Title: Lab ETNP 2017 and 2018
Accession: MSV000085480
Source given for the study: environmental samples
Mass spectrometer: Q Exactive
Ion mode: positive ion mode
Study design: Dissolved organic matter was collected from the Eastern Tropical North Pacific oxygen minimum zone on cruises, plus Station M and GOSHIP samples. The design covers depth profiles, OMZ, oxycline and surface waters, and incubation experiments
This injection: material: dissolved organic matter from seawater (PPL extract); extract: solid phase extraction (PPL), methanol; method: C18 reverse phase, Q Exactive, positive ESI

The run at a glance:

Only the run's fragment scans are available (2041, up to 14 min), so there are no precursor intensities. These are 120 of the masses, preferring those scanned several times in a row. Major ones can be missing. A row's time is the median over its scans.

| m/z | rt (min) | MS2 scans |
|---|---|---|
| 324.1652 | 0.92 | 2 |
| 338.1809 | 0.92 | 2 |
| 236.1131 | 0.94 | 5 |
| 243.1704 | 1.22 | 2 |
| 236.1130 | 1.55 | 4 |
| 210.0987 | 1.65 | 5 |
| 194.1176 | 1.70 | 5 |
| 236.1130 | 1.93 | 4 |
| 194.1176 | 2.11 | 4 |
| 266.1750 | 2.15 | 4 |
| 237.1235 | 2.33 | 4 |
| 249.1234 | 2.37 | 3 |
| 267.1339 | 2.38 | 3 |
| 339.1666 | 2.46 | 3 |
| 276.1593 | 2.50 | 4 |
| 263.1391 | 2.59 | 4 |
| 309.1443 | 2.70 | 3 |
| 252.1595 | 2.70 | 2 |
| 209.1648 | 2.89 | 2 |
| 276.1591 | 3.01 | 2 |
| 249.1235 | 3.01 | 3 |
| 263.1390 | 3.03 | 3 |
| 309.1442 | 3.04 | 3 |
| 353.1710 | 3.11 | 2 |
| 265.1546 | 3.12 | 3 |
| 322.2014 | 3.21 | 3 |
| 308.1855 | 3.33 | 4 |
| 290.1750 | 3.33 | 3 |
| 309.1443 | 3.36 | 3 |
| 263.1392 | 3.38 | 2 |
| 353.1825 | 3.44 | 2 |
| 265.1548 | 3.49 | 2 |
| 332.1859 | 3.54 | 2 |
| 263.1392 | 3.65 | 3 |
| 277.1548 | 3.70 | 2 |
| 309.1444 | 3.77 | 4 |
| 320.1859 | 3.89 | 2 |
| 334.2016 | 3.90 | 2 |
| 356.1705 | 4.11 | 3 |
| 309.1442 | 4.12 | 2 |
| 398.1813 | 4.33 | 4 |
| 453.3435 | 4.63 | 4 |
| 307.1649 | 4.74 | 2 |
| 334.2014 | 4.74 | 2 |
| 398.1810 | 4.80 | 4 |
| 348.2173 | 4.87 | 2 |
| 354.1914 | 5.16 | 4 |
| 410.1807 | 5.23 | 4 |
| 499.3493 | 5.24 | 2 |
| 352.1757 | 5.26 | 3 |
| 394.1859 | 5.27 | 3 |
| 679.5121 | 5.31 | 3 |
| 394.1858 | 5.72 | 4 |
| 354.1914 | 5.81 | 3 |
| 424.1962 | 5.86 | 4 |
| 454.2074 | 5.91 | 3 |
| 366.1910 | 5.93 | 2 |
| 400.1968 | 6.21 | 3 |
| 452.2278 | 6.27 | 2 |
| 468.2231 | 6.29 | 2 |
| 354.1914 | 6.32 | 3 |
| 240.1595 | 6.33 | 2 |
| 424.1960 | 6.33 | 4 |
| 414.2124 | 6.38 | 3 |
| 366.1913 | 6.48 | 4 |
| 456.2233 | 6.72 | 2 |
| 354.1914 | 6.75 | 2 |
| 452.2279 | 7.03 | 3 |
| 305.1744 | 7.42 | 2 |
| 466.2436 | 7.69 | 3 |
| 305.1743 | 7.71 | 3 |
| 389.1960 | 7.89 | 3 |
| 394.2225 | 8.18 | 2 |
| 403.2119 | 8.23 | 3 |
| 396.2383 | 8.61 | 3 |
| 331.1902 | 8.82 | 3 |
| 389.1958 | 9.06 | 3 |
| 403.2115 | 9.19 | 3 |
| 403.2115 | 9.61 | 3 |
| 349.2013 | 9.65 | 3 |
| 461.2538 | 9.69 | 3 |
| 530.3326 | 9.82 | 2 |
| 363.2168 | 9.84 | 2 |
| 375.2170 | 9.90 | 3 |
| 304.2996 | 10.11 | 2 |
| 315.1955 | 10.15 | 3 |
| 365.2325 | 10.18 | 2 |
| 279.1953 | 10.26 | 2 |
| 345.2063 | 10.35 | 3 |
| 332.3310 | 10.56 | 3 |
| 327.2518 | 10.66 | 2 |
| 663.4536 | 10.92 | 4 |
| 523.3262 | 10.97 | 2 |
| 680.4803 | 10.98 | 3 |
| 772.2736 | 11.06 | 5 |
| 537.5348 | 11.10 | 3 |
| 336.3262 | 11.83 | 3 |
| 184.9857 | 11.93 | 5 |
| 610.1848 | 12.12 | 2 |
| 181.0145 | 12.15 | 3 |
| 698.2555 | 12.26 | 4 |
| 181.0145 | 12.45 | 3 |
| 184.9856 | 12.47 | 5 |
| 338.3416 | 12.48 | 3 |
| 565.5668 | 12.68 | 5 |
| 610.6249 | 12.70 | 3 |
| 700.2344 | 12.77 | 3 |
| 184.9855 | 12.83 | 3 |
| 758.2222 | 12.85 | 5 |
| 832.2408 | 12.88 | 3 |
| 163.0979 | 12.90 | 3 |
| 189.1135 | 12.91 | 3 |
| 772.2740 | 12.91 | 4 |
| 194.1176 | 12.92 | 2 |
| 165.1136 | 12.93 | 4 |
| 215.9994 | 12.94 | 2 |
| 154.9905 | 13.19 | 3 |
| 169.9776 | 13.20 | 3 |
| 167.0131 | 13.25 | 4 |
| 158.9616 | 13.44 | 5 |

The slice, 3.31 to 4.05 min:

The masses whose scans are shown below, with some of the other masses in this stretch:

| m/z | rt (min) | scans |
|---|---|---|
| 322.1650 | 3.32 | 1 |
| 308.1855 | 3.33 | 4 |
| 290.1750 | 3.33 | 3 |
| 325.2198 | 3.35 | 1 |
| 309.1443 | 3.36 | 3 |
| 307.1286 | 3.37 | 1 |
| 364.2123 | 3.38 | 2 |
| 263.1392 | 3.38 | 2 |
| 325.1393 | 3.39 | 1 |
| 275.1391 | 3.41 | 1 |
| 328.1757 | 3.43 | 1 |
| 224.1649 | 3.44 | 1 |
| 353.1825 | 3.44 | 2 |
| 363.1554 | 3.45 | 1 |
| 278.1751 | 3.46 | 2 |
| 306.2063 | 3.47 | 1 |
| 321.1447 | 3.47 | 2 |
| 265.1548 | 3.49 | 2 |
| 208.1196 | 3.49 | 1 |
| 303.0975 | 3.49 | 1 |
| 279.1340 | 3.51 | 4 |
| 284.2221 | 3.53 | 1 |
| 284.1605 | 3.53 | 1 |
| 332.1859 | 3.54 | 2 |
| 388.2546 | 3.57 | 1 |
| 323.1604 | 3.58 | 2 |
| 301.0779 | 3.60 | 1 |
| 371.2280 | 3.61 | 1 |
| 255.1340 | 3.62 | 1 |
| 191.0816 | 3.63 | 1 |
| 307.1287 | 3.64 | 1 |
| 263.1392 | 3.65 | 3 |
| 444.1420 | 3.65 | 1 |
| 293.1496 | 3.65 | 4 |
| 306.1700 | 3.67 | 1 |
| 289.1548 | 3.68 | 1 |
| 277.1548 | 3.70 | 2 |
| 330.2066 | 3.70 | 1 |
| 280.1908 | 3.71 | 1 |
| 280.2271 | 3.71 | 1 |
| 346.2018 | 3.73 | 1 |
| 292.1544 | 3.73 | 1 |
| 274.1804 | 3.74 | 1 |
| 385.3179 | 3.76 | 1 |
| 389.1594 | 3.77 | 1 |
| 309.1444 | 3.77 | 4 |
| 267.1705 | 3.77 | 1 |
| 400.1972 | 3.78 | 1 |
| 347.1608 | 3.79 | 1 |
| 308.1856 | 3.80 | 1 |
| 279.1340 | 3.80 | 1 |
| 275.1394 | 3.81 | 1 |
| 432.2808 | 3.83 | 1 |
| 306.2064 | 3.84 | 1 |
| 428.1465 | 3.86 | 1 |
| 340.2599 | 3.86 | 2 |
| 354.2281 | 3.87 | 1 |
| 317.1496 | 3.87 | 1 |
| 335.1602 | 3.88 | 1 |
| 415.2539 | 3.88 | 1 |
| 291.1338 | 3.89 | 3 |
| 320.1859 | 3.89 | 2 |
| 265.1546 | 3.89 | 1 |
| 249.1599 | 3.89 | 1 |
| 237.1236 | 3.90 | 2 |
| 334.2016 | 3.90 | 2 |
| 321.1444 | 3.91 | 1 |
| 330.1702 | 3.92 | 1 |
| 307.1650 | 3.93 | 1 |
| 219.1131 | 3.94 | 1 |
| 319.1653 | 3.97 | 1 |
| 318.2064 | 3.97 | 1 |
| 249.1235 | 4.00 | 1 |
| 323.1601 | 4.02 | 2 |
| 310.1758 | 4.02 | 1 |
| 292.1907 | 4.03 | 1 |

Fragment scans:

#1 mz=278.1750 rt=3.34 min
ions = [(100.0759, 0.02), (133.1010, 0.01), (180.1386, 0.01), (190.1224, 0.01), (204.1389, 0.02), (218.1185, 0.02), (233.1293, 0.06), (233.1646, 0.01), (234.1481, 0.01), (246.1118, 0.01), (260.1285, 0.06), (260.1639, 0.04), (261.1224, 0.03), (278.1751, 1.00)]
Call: Neutral losses: H2O to 260.1639. Ion formula C16H24NO3+; adduct and structure open.

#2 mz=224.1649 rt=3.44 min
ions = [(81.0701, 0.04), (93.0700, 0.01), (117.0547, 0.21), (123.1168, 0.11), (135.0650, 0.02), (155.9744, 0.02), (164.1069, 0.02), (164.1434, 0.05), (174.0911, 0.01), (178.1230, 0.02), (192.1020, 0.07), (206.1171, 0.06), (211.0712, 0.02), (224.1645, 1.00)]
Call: Neutral losses: C2H4O2 to 164.1434. Ion formula probably C13H22NO2+.

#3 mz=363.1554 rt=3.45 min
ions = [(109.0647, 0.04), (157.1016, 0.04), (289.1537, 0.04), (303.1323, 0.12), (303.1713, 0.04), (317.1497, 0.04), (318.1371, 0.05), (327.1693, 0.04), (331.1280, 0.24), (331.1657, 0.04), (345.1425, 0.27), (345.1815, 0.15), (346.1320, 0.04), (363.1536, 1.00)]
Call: Neutral losses: CH4O to 331.1280, CH2O2 to 317.1497, C2H2O3 to 289.1537. By mass alone: 157.1016 C12H13+, 109.0647 C7H9O+.

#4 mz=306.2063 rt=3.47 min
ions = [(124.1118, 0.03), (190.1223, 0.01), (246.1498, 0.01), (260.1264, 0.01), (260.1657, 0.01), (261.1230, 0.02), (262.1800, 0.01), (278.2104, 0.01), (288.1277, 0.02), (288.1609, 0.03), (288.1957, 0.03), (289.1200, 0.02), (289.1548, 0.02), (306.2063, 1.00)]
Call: Neutral losses: H2O to 288.1957, CO to 278.2104. By mass alone: 124.1118 C8H14N+.

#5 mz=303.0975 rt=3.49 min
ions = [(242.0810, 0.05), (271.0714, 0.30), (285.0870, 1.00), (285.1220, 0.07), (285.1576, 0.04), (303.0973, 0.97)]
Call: Peaks explained: 285.0870 C15H13N2O4+, 271.0714 C14H11N2O4+, 242.0810 C14H12NO3+. Ion formula probably C15H15N2O5+.

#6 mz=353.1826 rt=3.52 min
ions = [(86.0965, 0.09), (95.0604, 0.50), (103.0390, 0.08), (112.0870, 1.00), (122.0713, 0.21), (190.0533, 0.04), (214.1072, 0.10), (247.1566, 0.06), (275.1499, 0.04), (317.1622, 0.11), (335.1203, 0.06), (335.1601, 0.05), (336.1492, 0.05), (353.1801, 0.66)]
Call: Neutral losses: 2 H2O to 317.1622. By mass alone: 122.0713 C6H8N3+, 112.0870 C5H10N3+, 103.0390 C4H7O3+, 95.0604 C5H7N2+, 86.0965 C5H12N+.

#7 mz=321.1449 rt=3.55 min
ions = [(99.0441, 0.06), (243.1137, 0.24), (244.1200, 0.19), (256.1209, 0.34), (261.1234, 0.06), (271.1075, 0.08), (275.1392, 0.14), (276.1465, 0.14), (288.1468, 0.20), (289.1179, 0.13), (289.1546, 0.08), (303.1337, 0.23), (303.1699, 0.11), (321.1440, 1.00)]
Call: Neutral losses: H2O to 303.1337, CH4O to 289.1179, CH2O2 to 275.1392, C2H4O2 to 261.1234. Ion formula probably C16H21N2O5+. A better scan would help confirm this.

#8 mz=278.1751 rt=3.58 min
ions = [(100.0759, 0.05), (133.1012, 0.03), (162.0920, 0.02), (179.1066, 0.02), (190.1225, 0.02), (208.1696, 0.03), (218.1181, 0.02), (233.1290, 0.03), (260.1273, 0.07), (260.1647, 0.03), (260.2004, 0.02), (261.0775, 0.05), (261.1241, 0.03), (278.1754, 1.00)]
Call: Neutral losses: H2O to 260.1647. Ion formula C16H24NO3+; adduct and structure open.

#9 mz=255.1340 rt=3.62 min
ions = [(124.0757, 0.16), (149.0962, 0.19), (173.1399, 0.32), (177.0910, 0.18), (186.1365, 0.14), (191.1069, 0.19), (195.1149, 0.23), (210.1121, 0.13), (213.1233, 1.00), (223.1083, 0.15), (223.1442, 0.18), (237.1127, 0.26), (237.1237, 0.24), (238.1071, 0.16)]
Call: Neutral losses: NH3 to 238.1071, H2O to 237.1237, CH4O to 223.1083, C2H2O to 213.1233. C12H19N2O4+; most likely C12H18N2O4 as [M+H]+. No structure assigned.

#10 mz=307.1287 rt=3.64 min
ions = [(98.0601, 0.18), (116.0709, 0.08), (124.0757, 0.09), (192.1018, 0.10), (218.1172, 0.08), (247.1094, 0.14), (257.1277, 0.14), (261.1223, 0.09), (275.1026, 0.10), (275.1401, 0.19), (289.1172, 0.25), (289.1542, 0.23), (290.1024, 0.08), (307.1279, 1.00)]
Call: Neutral losses: NH3 to 290.1024, H2O to 289.1172, CH4O to 275.1026, CH2O2 to 261.1223. Fragments: 192.1018 C11H14NO2+, 98.0601 C5H8NO+. Ion formula probably C15H19N2O5+.
Candidates for C15H18N2O5 [M+H]+, with the chance of each:
- Carbobenzoxyglycyl-proline, O=C(NCC(=O)N1CCCC1C(=O)O)OCc1ccccc1 0.15
- not listed 0.85

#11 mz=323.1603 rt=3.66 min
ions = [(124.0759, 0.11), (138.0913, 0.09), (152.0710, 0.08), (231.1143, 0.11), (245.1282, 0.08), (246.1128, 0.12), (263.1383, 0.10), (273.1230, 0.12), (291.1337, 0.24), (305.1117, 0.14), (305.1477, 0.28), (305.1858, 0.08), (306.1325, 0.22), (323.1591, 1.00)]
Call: Neutral losses: CH4O to 291.1337, C2H4O2 to 263.1383. Ion formula C16H23N2O5+; adduct and structure open.

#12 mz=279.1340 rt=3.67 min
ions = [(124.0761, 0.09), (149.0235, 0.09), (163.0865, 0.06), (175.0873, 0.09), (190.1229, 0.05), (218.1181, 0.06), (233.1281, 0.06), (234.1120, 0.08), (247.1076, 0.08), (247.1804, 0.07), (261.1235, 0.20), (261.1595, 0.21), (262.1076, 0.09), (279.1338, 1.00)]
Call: Neutral losses: NH3 to 262.1076, H2O to 261.1235, CH4O to 247.1076, CH3NO to 234.1120. Ion formula probably C14H19N2O4+.

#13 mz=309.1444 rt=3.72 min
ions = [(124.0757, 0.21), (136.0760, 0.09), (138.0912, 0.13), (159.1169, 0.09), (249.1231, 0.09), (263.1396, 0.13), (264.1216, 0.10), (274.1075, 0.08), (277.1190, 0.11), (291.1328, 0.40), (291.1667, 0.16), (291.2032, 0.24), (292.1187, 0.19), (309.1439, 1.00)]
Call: Neutral losses: NH3 to 292.1187, H2O to 291.1328, CH4O to 277.1190, CH2O2 to 263.1396. Ion formula C15H21N2O5+; adduct and structure open.

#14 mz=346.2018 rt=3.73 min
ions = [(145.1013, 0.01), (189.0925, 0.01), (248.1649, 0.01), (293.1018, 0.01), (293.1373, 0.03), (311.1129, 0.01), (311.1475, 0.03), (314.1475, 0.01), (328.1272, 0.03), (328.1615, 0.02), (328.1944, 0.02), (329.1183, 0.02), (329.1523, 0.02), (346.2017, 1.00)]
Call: By mass alone: 145.1013 C11H13+.

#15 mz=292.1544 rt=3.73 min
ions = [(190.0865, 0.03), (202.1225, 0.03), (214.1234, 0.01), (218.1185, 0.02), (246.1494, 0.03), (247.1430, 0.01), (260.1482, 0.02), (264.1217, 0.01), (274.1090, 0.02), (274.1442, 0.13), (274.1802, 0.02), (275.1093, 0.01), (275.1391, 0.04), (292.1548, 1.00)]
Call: Ion formula C16H22NO4+; adduct and structure open.

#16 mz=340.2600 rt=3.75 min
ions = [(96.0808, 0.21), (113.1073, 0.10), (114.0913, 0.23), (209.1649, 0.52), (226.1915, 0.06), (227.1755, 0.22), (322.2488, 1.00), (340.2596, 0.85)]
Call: Neutral losses: H2O to 322.2488. Likely O=C1CCCCCNC(=O)CCCCCNC(=O)CCCCCN1 (C18H33N3O3, [M+H]+). Class: Lactams.
Candidates for C18H33N3O3 [M+H]+, with the chance of each:
- O=C1CCCCCNC(=O)CCCCCNC(=O)CCCCCN1 0.75
- not listed 0.25

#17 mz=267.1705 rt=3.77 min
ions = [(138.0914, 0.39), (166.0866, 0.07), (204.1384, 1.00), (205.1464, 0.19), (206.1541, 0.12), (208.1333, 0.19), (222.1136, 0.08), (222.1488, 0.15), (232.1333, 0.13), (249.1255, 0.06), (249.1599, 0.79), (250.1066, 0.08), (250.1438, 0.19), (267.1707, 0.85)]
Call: Ion formula C14H23N2O3+; adduct and structure open.

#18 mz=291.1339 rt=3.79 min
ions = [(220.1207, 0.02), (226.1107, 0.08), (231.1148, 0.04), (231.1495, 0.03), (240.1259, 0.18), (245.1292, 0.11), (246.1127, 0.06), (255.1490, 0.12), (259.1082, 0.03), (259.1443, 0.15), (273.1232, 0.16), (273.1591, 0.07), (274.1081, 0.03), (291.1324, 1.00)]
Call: Neutral losses: NH3 to 274.1081, H2O to 273.1232, CH3NO to 246.1127, CH2O2 to 245.1292. Fragments: 274.1081 C15H16NO4+, 273.1232 C15H17N2O3+, 246.1127 C14H16NO3+, 245.1292 C14H17N2O2+. Ion formula C15H19N2O4+; adduct and structure open.

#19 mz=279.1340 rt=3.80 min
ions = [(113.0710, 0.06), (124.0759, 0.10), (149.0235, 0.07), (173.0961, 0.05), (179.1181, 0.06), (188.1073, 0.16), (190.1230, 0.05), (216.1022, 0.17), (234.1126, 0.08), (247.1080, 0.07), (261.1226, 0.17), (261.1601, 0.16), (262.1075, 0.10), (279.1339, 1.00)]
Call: Neutral losses: NH3 to 262.1075, H2O to 261.1226, CH4O to 247.1080, CH3NO to 234.1126. Peaks explained: 261.1226 C14H17N2O3+, 216.1022 C13H14NO2+. Ion formula probably C14H19N2O4+.

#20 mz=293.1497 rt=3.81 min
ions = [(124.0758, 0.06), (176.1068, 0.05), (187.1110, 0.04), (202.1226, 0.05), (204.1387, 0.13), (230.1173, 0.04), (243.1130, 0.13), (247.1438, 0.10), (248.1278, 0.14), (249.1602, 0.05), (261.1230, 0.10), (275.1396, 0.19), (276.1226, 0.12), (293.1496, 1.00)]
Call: C15H21N2O4+; most likely C15H20N2O4 as [M+H]+. No structure assigned.
Candidates for C15H20N2O4 [M+H]+, with the chance of each:
- Bripiodionen, CC(C)C1OC(=C2C(=O)C(CC(N)=O)N=C2O)C=CC1C 0.05
- Epiderstatin, CC1CC(C)C(O)=NC1=CC(=O)CC1CC(=O)N=C(O)C1 0.05
- not listed 0.90

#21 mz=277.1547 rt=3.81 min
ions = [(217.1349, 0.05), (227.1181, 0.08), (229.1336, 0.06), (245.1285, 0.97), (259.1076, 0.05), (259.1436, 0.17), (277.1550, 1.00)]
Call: Fragments: 259.1436 C15H19N2O2+, 245.1285 C14H17N2O2+. Ion formula probably C15H21N2O3+.
Candidates for C15H20N2O3 [M+H]+, with the chance of each:
- COC12ONC(c3ccccc3O)C1N1CCC2CC1 0.18
- not listed 0.82

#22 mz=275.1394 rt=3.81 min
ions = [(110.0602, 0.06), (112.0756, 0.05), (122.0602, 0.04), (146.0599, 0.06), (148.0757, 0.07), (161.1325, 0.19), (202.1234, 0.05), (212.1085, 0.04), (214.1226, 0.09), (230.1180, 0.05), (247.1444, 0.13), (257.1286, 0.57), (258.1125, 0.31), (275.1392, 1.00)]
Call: Fragments: 258.1125 C15H16NO3+, 257.1286 C15H17N2O2+, 247.1444 C14H19N2O2+, 161.1325 C12H17+. Ion formula C15H19N2O3+; adduct and structure open.

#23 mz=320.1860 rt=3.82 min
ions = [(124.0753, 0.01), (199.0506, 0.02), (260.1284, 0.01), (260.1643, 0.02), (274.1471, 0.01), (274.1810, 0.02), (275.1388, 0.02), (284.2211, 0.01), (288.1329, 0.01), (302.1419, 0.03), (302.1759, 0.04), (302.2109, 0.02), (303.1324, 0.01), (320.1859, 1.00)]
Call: Neutral losses: H2O to 302.1759, CH2O2 to 274.1810, C2H4O2 to 260.1643. Ion formula probably C18H26NO4+.
Candidates for C18H25NO4 [M+H]+, with the chance of each:
- CC(=O)OC1C(C)CC(=O)C23CCCN4CCCC42C(=O)CC13 0.10
- not listed 0.90

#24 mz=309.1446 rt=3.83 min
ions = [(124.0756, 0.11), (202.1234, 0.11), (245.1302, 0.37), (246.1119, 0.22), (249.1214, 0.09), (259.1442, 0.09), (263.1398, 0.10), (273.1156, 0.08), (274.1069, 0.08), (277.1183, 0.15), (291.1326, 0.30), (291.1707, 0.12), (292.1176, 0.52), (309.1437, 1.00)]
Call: Peaks explained: 292.1176 C15H18NO5+, 246.1119 C14H16NO3+. Ion formula C15H21N2O5+; adduct and structure open.

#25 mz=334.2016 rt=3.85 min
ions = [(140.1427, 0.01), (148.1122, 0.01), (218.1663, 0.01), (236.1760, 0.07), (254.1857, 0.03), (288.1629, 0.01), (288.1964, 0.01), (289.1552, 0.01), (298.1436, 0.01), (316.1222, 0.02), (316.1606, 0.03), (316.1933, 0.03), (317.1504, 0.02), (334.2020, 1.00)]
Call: Neutral losses: CH2O2 to 288.1964. Ion formula C19H28NO4+; adduct and structure open. A better scan would help confirm this.

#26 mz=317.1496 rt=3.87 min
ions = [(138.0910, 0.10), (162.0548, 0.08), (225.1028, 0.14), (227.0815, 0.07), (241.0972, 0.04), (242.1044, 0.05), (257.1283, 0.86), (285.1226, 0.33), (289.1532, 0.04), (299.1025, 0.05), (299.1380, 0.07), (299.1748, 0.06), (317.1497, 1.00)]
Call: Ion formula C17H21N2O4+; adduct and structure open.

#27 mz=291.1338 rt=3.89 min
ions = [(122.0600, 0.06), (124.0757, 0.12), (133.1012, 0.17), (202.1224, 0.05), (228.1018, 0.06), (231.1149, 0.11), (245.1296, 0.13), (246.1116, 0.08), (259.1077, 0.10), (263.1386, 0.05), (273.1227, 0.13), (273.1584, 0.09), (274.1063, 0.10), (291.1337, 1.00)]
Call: Ion formula C15H19N2O4+; adduct and structure open.

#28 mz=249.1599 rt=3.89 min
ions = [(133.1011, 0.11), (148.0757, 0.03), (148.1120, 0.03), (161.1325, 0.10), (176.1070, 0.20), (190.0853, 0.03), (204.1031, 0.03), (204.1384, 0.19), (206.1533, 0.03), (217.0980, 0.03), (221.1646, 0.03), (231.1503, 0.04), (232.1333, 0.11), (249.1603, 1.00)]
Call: Ion formula C14H21N2O2+; adduct and structure open.

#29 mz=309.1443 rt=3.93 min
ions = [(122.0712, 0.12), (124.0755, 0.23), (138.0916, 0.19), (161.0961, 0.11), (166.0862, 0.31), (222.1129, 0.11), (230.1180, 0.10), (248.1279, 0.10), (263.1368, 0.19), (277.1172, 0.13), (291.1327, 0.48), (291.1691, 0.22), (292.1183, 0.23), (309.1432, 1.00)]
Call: Neutral losses: NH3 to 292.1183, H2O to 291.1327, CH4O to 277.1172. Ion formula C15H21N2O5+; adduct and structure open.

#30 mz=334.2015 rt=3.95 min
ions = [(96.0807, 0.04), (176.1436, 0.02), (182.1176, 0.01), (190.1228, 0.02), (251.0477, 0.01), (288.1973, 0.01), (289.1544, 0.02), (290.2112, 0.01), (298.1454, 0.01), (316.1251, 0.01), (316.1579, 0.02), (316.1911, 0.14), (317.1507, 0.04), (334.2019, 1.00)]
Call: Neutral losses: H2O to 316.1911. Assigned product ions: 316.1911 C19H26NO3+, 290.2112 C18H28NO2+, 190.1228 C12H16NO+, 182.1176 C10H16NO2+, 176.1436 C12H18N+, 96.0807 C6H10N+. C19H28NO4+; most likely C19H27NO4 as [M+H]+. No structure assigned.

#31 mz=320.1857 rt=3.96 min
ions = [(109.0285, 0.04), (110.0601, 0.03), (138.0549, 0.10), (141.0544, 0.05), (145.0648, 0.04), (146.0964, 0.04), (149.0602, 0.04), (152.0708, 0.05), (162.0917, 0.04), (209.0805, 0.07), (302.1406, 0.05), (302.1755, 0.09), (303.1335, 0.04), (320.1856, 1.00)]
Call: C18H26NO4+; most likely C18H25NO4 as [M+H]+. No structure assigned.

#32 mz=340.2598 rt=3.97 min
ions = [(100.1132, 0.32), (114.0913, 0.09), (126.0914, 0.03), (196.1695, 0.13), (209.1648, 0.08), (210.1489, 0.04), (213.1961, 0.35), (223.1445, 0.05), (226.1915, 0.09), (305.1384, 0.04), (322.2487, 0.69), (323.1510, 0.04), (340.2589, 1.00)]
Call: Fragment formulas: 322.2487 C18H32N3O2+, 226.1915 C12H24N3O+, 213.1961 C12H25N2O+, 209.1648 C12H21N2O+, 196.1695 C12H22NO+, 114.0913 C6H12NO+. C18H34N3O3+; most likely C18H33N3O3 as [M+H]+. No structure assigned.
Candidates for C18H33N3O3 [M+H]+, with the chance of each:
- O=C1CCCCCNC(=O)CCCCC(=O)NCCCCCCN1 (in silico) 0.17
- O=C1CCCCCNC(=O)CCCCCNC(=O)CCCCCN1 0.12
- not listed 0.71

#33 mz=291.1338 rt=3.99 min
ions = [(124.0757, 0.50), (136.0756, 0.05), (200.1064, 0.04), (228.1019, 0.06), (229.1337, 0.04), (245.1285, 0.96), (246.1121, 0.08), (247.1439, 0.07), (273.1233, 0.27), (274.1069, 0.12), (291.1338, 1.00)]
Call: Assigned product ions: 274.1069 C15H16NO4+, 273.1233 C15H17N2O3+, 245.1285 C14H17N2O2+, 124.0757 C7H10NO+. Ion formula C15H19N2O4+; adduct and structure open.

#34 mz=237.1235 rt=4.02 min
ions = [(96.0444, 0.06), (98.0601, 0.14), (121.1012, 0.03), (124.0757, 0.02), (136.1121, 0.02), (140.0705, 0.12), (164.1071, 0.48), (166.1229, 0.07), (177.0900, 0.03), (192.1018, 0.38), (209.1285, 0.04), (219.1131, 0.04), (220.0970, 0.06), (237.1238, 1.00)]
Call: Ion formula C12H17N2O3+; adduct and structure open.

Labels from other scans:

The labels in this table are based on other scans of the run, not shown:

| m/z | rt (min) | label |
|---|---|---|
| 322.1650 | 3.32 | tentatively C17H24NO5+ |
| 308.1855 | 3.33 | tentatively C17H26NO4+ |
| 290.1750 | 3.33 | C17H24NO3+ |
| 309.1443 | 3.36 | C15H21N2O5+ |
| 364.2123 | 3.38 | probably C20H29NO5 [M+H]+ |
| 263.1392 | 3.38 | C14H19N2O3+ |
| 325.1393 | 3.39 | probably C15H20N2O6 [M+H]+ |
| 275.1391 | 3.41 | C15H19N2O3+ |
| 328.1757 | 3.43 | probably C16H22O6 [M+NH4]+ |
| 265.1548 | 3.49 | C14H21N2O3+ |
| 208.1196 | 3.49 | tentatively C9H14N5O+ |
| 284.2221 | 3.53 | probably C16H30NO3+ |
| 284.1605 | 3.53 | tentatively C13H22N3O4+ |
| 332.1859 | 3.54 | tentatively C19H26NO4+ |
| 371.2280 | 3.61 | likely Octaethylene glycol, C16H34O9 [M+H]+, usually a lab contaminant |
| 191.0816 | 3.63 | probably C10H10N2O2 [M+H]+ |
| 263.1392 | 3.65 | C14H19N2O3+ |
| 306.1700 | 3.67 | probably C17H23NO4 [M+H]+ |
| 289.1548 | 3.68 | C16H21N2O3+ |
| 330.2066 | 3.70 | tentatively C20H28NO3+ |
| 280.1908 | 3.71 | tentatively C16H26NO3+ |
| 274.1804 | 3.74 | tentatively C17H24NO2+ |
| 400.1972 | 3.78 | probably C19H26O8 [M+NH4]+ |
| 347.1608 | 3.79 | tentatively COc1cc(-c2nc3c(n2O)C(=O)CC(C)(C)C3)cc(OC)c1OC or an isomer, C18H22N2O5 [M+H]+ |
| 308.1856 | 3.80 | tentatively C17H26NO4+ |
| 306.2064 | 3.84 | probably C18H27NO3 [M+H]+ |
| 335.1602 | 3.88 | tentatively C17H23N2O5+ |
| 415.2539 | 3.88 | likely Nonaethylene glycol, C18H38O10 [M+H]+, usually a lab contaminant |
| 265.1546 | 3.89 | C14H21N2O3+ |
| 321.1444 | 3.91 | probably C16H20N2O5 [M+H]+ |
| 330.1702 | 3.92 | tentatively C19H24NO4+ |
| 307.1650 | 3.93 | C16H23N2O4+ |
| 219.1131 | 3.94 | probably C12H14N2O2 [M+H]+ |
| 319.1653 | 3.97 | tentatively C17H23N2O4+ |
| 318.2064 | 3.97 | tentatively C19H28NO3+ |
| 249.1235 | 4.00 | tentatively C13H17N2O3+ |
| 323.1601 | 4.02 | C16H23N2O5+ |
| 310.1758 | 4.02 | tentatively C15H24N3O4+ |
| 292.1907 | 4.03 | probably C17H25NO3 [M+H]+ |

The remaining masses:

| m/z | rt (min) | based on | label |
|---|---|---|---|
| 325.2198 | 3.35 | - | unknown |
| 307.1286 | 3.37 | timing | probably [M+H-H2O]+ of the molecule that gives 325.1393 (C15H20N2O6) |
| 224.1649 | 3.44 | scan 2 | tentatively C13H22NO2+ |
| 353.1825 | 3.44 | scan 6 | unknown |
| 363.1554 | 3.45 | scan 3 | unknown |
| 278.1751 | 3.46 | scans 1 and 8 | C16H24NO3+ |
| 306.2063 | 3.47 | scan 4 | unknown |
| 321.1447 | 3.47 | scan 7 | tentatively C16H21N2O5+ |
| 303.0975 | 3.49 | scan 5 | tentatively C15H15N2O5+ |
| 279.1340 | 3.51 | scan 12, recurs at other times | tentatively C14H19N2O4+ (perhaps background, or a peak's tail) |
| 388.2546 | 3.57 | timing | probably [M+NH4]+ of the molecule that gives 371.2280 (likely Octaethylene glycol), usually a lab contaminant |
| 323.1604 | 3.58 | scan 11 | C16H23N2O5+ |
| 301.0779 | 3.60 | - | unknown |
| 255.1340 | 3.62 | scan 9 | probably C12H18N2O4 [M+H]+ |
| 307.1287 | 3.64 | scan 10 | tentatively C15H19N2O5+ |
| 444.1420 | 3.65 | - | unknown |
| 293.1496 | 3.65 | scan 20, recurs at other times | probably C15H20N2O4 [M+H]+ (perhaps background, or a peak's tail) |
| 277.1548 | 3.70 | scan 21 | tentatively C15H21N2O3+ |
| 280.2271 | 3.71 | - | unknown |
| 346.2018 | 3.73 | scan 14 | unknown |
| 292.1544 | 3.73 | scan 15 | C16H22NO4+ |
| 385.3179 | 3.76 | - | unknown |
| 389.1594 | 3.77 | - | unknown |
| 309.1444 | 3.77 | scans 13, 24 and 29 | C15H21N2O5+ |
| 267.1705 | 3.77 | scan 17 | C14H23N2O3+ |
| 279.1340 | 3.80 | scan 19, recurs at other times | tentatively C14H19N2O4+ (perhaps background, or a peak's tail) |
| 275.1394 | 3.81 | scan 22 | C15H19N2O3+ |
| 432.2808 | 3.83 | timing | probably [M+NH4]+ of the molecule that gives 415.2539 (likely Nonaethylene glycol), usually a lab contaminant |
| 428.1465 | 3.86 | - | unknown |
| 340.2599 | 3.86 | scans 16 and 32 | likely O=C1CCCCCNC(=O)CCCCCNC(=O)CCCCCN1, C18H33N3O3 [M+H]+, usually a lab contaminant |
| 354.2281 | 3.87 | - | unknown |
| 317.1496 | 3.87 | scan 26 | C17H21N2O4+ |
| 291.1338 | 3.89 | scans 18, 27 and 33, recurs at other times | C15H19N2O4+ (perhaps background, or a peak's tail) |
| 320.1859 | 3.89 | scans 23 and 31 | probably C18H25NO4 [M+H]+ |
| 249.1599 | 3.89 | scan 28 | C14H21N2O2+ |
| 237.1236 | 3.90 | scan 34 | C12H17N2O3+ |
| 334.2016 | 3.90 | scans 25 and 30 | probably C19H27NO4 [M+H]+ |

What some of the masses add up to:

- At 3.39 min, 2 masses probably come from one molecule, C15H20N2O6: 325.1393 [M+H]+ and 307.1286 [M+H-H2O]+.
- At 3.61 min, 2 masses probably come from one molecule, likely Octaethylene glycol (C16H34O9), usually a lab contaminant: 371.2280 [M+H]+ and 388.2546 [M+NH4]+.
- At 3.88 min, 2 masses probably come from one molecule, likely Nonaethylene glycol (C18H38O10), usually a lab contaminant: 415.2539 [M+H]+ and 432.2808 [M+NH4]+.